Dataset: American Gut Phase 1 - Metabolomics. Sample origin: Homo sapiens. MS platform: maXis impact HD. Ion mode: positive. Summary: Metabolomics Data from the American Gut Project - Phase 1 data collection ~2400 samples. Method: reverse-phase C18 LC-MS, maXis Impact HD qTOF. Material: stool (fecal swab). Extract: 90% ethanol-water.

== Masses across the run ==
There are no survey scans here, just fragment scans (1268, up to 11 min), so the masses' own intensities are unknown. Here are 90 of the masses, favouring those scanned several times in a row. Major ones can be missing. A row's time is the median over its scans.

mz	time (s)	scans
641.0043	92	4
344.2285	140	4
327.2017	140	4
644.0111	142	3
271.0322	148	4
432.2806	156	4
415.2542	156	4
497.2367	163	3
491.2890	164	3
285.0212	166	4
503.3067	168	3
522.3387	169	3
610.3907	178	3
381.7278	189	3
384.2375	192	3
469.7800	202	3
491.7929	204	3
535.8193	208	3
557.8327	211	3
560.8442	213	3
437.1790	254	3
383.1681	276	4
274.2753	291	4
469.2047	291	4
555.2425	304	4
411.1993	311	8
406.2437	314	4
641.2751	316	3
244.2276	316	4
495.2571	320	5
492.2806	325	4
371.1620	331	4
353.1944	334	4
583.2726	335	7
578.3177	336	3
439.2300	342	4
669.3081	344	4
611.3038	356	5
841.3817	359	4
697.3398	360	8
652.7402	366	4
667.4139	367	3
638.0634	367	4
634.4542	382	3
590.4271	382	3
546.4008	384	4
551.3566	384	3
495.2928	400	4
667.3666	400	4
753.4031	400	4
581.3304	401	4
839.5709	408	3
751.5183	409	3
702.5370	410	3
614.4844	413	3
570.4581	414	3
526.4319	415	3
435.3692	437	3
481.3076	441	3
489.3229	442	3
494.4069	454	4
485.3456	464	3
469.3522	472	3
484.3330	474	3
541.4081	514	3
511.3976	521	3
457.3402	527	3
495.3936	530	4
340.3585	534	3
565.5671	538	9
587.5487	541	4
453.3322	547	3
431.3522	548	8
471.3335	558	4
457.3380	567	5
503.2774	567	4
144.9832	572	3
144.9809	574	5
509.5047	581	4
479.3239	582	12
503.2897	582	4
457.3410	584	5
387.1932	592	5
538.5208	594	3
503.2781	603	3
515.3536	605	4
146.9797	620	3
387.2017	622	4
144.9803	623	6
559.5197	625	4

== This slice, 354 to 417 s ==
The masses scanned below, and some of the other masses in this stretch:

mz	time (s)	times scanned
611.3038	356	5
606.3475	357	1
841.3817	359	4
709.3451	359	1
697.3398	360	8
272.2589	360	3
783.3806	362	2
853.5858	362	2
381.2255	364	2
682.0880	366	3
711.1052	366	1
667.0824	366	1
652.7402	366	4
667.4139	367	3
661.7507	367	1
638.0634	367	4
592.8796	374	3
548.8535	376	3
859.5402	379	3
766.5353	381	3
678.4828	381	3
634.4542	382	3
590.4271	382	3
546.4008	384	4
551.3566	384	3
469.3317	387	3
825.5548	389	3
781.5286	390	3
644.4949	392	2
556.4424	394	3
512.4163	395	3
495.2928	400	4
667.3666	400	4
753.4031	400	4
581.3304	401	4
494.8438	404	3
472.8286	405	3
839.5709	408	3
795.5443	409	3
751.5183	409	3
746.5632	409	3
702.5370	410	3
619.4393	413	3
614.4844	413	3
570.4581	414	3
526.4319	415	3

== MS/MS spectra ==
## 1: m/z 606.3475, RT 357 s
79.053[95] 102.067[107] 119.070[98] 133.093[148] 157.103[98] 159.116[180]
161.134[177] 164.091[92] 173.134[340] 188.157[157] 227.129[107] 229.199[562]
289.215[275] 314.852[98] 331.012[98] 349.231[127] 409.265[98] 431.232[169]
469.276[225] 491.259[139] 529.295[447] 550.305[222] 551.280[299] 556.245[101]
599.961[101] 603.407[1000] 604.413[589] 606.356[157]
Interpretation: Ion formula probably C29H52NO12+. A better scan would help confirm this. Some main peaks are unassigned, so the spectrum may be mixed.

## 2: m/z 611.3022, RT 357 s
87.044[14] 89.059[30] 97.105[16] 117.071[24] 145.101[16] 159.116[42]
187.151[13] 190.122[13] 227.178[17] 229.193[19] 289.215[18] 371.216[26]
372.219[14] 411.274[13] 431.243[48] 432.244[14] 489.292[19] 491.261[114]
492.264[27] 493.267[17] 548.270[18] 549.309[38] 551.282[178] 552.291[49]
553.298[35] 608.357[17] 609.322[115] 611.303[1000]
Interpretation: Ion formula probably C29H48NaO12+. A better scan would help confirm this. (p = 0.80).
Assigned peaks: 87.044 C4H7O2+; 89.059 C4H9O2+; 145.101 C11H13+; 159.116 C12H15+; 371.216 C21H32NaO4+; 411.274 C23H39O6+; 489.292 C21H45O12+; 551.282 C27H44NaO10+ (loss of C2H4O2); 611.303 C29H48NaO12+ (precursor)

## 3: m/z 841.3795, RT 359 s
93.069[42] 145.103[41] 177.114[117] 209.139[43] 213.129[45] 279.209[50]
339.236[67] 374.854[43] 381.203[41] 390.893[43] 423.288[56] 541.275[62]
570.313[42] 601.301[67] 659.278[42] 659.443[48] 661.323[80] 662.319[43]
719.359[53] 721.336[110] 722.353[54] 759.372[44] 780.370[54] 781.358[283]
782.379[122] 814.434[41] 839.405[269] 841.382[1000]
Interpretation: Ion formula probably C39H62NaO18+. This ion alone may not settle the call.

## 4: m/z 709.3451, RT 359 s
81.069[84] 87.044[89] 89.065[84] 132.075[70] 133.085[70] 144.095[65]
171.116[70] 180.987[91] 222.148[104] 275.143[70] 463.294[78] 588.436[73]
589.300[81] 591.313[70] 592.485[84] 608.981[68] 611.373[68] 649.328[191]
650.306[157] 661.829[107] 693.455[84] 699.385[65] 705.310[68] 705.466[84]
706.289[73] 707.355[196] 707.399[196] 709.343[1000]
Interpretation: Ion formula probably C34H54NaO14+. A better scan would help confirm this.

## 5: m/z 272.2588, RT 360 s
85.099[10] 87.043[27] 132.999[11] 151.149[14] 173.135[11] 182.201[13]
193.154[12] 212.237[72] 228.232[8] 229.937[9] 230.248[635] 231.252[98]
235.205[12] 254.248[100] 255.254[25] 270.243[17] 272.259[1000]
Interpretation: Tentatively N-dodecyl-N-(2-hydroxyethyl)acetamide, CCCCCCCCCCCCN(CCO)C(C)=O or a related isomer (C16H33NO2, [M+H]+). (p = 0.69). Class: Carboxylic acids and derivatives.
Assigned peaks: 87.043 C4H7O2+; 212.237 C14H30N+ (loss of C2H4O2); 230.248 C14H32NO+ (loss of C2H2O); 254.248 C16H32NO+ (loss of H2O); 272.259 C16H34NO2+ (precursor)

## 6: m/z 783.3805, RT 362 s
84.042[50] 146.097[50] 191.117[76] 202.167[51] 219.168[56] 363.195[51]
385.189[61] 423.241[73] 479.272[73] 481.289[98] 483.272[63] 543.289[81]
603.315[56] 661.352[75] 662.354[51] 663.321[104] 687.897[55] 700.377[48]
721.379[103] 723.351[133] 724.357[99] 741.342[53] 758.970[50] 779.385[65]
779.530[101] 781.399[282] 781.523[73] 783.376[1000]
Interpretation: Losses from the precursor: C6H12O6 to 603.315. By mass alone: 146.097 C10H12N+.

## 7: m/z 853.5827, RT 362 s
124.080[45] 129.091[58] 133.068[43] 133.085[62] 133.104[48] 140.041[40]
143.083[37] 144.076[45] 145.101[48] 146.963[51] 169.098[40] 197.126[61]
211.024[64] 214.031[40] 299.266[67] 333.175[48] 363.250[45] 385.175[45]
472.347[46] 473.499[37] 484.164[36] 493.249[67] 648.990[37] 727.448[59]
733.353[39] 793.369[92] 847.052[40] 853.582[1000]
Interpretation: Ion formula probably C42H86NaO15+. This ion alone may not settle the call.

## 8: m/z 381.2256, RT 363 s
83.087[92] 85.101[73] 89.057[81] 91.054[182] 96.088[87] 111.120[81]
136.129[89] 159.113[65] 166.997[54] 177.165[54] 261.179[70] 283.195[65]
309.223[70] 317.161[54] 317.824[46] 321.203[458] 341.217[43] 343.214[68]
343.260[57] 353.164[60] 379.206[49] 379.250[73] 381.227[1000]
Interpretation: Ion formula probably C19H34NaO6+. A better scan would help confirm this.

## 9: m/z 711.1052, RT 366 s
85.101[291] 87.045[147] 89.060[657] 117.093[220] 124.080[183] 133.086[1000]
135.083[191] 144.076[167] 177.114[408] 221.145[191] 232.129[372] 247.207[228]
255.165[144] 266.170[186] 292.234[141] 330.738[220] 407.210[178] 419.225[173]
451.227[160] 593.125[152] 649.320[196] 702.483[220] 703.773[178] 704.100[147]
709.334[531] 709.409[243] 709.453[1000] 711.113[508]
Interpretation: By mass alone: 144.076 C5H10N3O2+, 89.060 C4H9O2+, 87.045 C4H7O2+, 85.101 C6H13+. Possible markers: 89.060 (polyethylene glycol unit).

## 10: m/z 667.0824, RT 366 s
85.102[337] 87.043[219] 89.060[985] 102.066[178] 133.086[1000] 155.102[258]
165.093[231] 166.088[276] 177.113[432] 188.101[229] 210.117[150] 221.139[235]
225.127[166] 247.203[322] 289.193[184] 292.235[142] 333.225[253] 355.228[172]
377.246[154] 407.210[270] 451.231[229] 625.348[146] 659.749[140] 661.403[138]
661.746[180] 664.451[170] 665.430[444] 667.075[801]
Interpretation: By mass alone: 89.060 C4H9O2+, 87.043 C4H7O2+, 85.102 C6H13+. Possible markers: 89.060 (polyethylene glycol unit).

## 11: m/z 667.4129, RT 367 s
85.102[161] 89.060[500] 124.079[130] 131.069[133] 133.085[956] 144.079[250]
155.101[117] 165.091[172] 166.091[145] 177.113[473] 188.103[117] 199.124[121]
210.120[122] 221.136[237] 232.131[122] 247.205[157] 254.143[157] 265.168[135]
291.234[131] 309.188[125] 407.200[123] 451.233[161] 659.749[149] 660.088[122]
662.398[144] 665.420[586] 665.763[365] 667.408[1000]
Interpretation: By mass alone: 89.060 C4H9O2+, 85.102 C6H13+. Possible markers: 89.060 (polyethylene glycol unit).

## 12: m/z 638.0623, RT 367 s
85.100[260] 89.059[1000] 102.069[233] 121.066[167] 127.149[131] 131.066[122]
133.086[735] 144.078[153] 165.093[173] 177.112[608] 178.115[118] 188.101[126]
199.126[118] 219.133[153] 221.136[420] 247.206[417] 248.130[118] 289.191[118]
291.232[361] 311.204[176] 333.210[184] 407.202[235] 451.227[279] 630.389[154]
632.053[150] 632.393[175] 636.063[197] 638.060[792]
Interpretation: By mass alone: 127.149 C9H19+, 89.059 C4H9O2+, 85.100 C6H13+. Possible markers: 89.059 (polyethylene glycol unit).

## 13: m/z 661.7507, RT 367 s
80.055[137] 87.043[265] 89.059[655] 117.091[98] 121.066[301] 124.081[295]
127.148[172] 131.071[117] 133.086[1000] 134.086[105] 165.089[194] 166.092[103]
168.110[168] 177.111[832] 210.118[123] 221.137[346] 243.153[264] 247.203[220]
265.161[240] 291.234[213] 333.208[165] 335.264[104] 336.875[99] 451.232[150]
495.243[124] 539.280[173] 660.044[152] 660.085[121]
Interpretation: By mass alone: 127.148 C9H19+, 121.066 C8H9O+, 117.091 C6H13O2+, 89.059 C4H9O2+, 87.043 C4H7O2+. Possible markers: 89.059 (polyethylene glycol unit).

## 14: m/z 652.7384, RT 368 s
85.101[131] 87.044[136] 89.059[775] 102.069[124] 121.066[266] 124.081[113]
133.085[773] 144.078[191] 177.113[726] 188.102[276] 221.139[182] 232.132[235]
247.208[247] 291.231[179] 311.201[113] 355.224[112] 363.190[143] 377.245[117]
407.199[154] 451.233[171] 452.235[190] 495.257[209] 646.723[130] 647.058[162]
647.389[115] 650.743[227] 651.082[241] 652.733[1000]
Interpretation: By mass alone: 89.059 C4H9O2+, 87.044 C4H7O2+, 85.101 C6H13+. Possible markers: 89.059 (polyethylene glycol unit).

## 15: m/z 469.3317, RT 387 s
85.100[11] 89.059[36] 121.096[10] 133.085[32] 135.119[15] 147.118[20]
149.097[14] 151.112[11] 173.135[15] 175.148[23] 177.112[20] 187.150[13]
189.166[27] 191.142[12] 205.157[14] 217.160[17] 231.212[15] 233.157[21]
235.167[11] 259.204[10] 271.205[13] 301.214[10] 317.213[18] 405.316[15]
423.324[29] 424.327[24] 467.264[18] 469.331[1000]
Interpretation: Composition C30H45O4+; not identified further. (p = 0.95).
Assigned peaks: 147.118 C11H15+; 149.097 C10H13O+; 151.112 C10H15O+; 175.148 C13H19+; 191.142 C13H19O+; 205.157 C14H21O+; 259.204 C18H27O+; 271.205 C19H27O+; 301.214 C20H29O2+; 405.316 C29H41O+ (loss of CH2O2 + H2O); 423.324 C29H43O2+ (loss of CH2O2); 469.331 C30H45O4+ (precursor)

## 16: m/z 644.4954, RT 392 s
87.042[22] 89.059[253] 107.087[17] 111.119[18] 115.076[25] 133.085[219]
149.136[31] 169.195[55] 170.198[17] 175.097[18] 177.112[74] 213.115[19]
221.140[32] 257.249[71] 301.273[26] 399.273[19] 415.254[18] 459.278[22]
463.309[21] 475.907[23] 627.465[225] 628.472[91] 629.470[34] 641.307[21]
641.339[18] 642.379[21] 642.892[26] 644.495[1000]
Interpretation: C32H70NO11+; most likely C32H66O11 as [M+NH4]+. No structure assigned. (p = 0.93). Class: Organooxygen compounds.
Structure candidates for C32H66O11 [M+NH4]+, most likely first: CCCCCCCCCCCCOCCOCCOCCOCCOCCOCCOCCOCCOCCOCCO: 0.51; none of these: 0.49
Assigned peaks: 89.059 C4H9O2+; 115.076 C6H11O2+; 169.195 C12H25+; 175.097 C8H15O4+; 221.140 C13H19NO2+•; 301.273 C18H37O3+; 415.254 C18H39O10+; 459.278 C20H43O11+; 627.465 C32H67O11+ (loss of NH3); 644.495 C32H70NO11+ (precursor)

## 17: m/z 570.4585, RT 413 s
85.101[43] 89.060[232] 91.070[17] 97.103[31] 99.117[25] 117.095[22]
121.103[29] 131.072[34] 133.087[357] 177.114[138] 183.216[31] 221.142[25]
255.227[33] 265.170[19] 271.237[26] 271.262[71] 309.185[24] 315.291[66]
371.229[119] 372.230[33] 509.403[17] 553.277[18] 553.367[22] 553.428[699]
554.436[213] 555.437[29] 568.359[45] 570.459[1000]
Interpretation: C29H64NO9+; most likely C29H60O9 as [M+NH4]+. No structure assigned. (p = 0.95). Class: Organooxygen compounds.
Structure candidates for C29H60O9 [M+NH4]+, most likely first: CCCCCCCCCCCCCOCCOCCOCCOCCOCCOCCOCCOCCO: 0.33; CC(C)CCCCCCCCCCOCCOCCOCCOCCOCCOCCOCCOCCO: 0.07; none of these: 0.60
Assigned peaks: 85.101 C6H13+; 89.060 C4H9O2+; 271.262 C17H35O2+; 371.229 C16H35O9+; 553.428 C29H61O9+ (loss of NH3); 570.459 C29H64NO9+ (precursor)

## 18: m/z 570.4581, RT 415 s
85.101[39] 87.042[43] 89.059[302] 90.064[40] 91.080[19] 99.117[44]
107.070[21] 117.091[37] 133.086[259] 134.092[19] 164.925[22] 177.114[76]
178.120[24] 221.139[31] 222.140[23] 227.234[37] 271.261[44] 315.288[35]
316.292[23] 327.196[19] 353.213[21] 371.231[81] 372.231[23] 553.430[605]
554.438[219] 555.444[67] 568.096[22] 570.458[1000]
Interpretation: C29H64NO9+; most likely C29H60O9 as [M+NH4]+. No structure assigned. (p = 0.95). Class: Organooxygen compounds.
Structure candidates for C29H60O9 [M+NH4]+, most likely first: CCCCCCCCCCCCCOCCOCCOCCOCCOCCOCCOCCOCCO: 0.33; CC(C)CCCCCCCCCCOCCOCCOCCOCCOCCOCCOCCOCCO: 0.07; none of these: 0.60
Assigned peaks: 85.101 C6H13+; 89.059 C4H9O2+; 99.117 C7H15+; 117.091 C6H13O2+; 221.139 C10H21O5+; 553.430 C29H61O9+ (loss of NH3); 570.458 C29H64NO9+ (precursor)

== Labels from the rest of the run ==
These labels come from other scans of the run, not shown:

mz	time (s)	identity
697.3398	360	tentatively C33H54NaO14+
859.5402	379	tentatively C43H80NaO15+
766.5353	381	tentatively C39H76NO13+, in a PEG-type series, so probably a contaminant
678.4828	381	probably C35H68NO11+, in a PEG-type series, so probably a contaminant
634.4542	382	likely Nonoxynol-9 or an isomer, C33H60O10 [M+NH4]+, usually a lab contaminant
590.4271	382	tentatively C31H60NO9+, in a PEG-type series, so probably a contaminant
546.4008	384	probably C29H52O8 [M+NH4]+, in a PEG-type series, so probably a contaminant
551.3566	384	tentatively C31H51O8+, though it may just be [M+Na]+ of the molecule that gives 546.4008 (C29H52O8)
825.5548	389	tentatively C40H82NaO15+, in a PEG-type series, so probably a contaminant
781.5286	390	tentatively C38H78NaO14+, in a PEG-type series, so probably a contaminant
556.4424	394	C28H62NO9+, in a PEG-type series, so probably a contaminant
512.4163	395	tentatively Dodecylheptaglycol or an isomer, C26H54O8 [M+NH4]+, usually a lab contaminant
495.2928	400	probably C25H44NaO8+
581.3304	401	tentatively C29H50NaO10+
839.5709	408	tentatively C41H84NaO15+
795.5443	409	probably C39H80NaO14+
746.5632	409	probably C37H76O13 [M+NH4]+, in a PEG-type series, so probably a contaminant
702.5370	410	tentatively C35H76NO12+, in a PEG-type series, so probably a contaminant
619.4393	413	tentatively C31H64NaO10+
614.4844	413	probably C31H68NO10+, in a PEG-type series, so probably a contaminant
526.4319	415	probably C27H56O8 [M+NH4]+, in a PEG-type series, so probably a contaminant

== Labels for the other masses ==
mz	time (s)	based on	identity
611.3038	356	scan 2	tentatively C29H48NaO12+
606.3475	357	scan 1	tentatively C29H52NO12+ (the spectrum may be mixed)
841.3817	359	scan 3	tentatively C39H62NaO18+
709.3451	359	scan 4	tentatively C34H54NaO14+
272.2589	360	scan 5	tentatively N-dodecyl-N-(2-hydroxyethyl)acetamide or an isomer, C16H33NO2 [M+H]+, usually a lab contaminant
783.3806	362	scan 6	not assigned
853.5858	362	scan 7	tentatively C42H86NaO15+
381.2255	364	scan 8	tentatively C19H34NaO6+
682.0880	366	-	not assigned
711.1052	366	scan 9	not assigned
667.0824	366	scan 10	not assigned
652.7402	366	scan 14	not assigned
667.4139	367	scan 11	not assigned
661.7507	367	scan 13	not assigned
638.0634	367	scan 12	not assigned
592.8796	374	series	probably a PEG-type polymer or detergent, one of a series with steps of C2H4O
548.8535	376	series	probably a PEG-type polymer or detergent, one of a series with steps of C2H4O
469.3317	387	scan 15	C30H45O4+
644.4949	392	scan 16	probably C32H66O11 [M+NH4]+, in a PEG-type series, so probably a contaminant
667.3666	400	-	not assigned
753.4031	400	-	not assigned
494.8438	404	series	probably a PEG-type polymer or detergent, one of a series with steps of C2H4O
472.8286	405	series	probably a PEG-type polymer or detergent, one of a series with steps of C2H4O
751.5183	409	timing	probably [M+Na]+ of the molecule that gives 746.5632 (C37H76O13), in a PEG-type series, so probably a contaminant
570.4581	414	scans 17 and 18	probably C29H60O9 [M+NH4]+, in a PEG-type series, so probably a contaminant

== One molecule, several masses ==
- At 409 s, 2 masses probably come from one molecule, C37H76O13, in a PEG-type series, so probably a contaminant: 746.5632 [M+NH4]+ and 751.5183 [M+Na]+.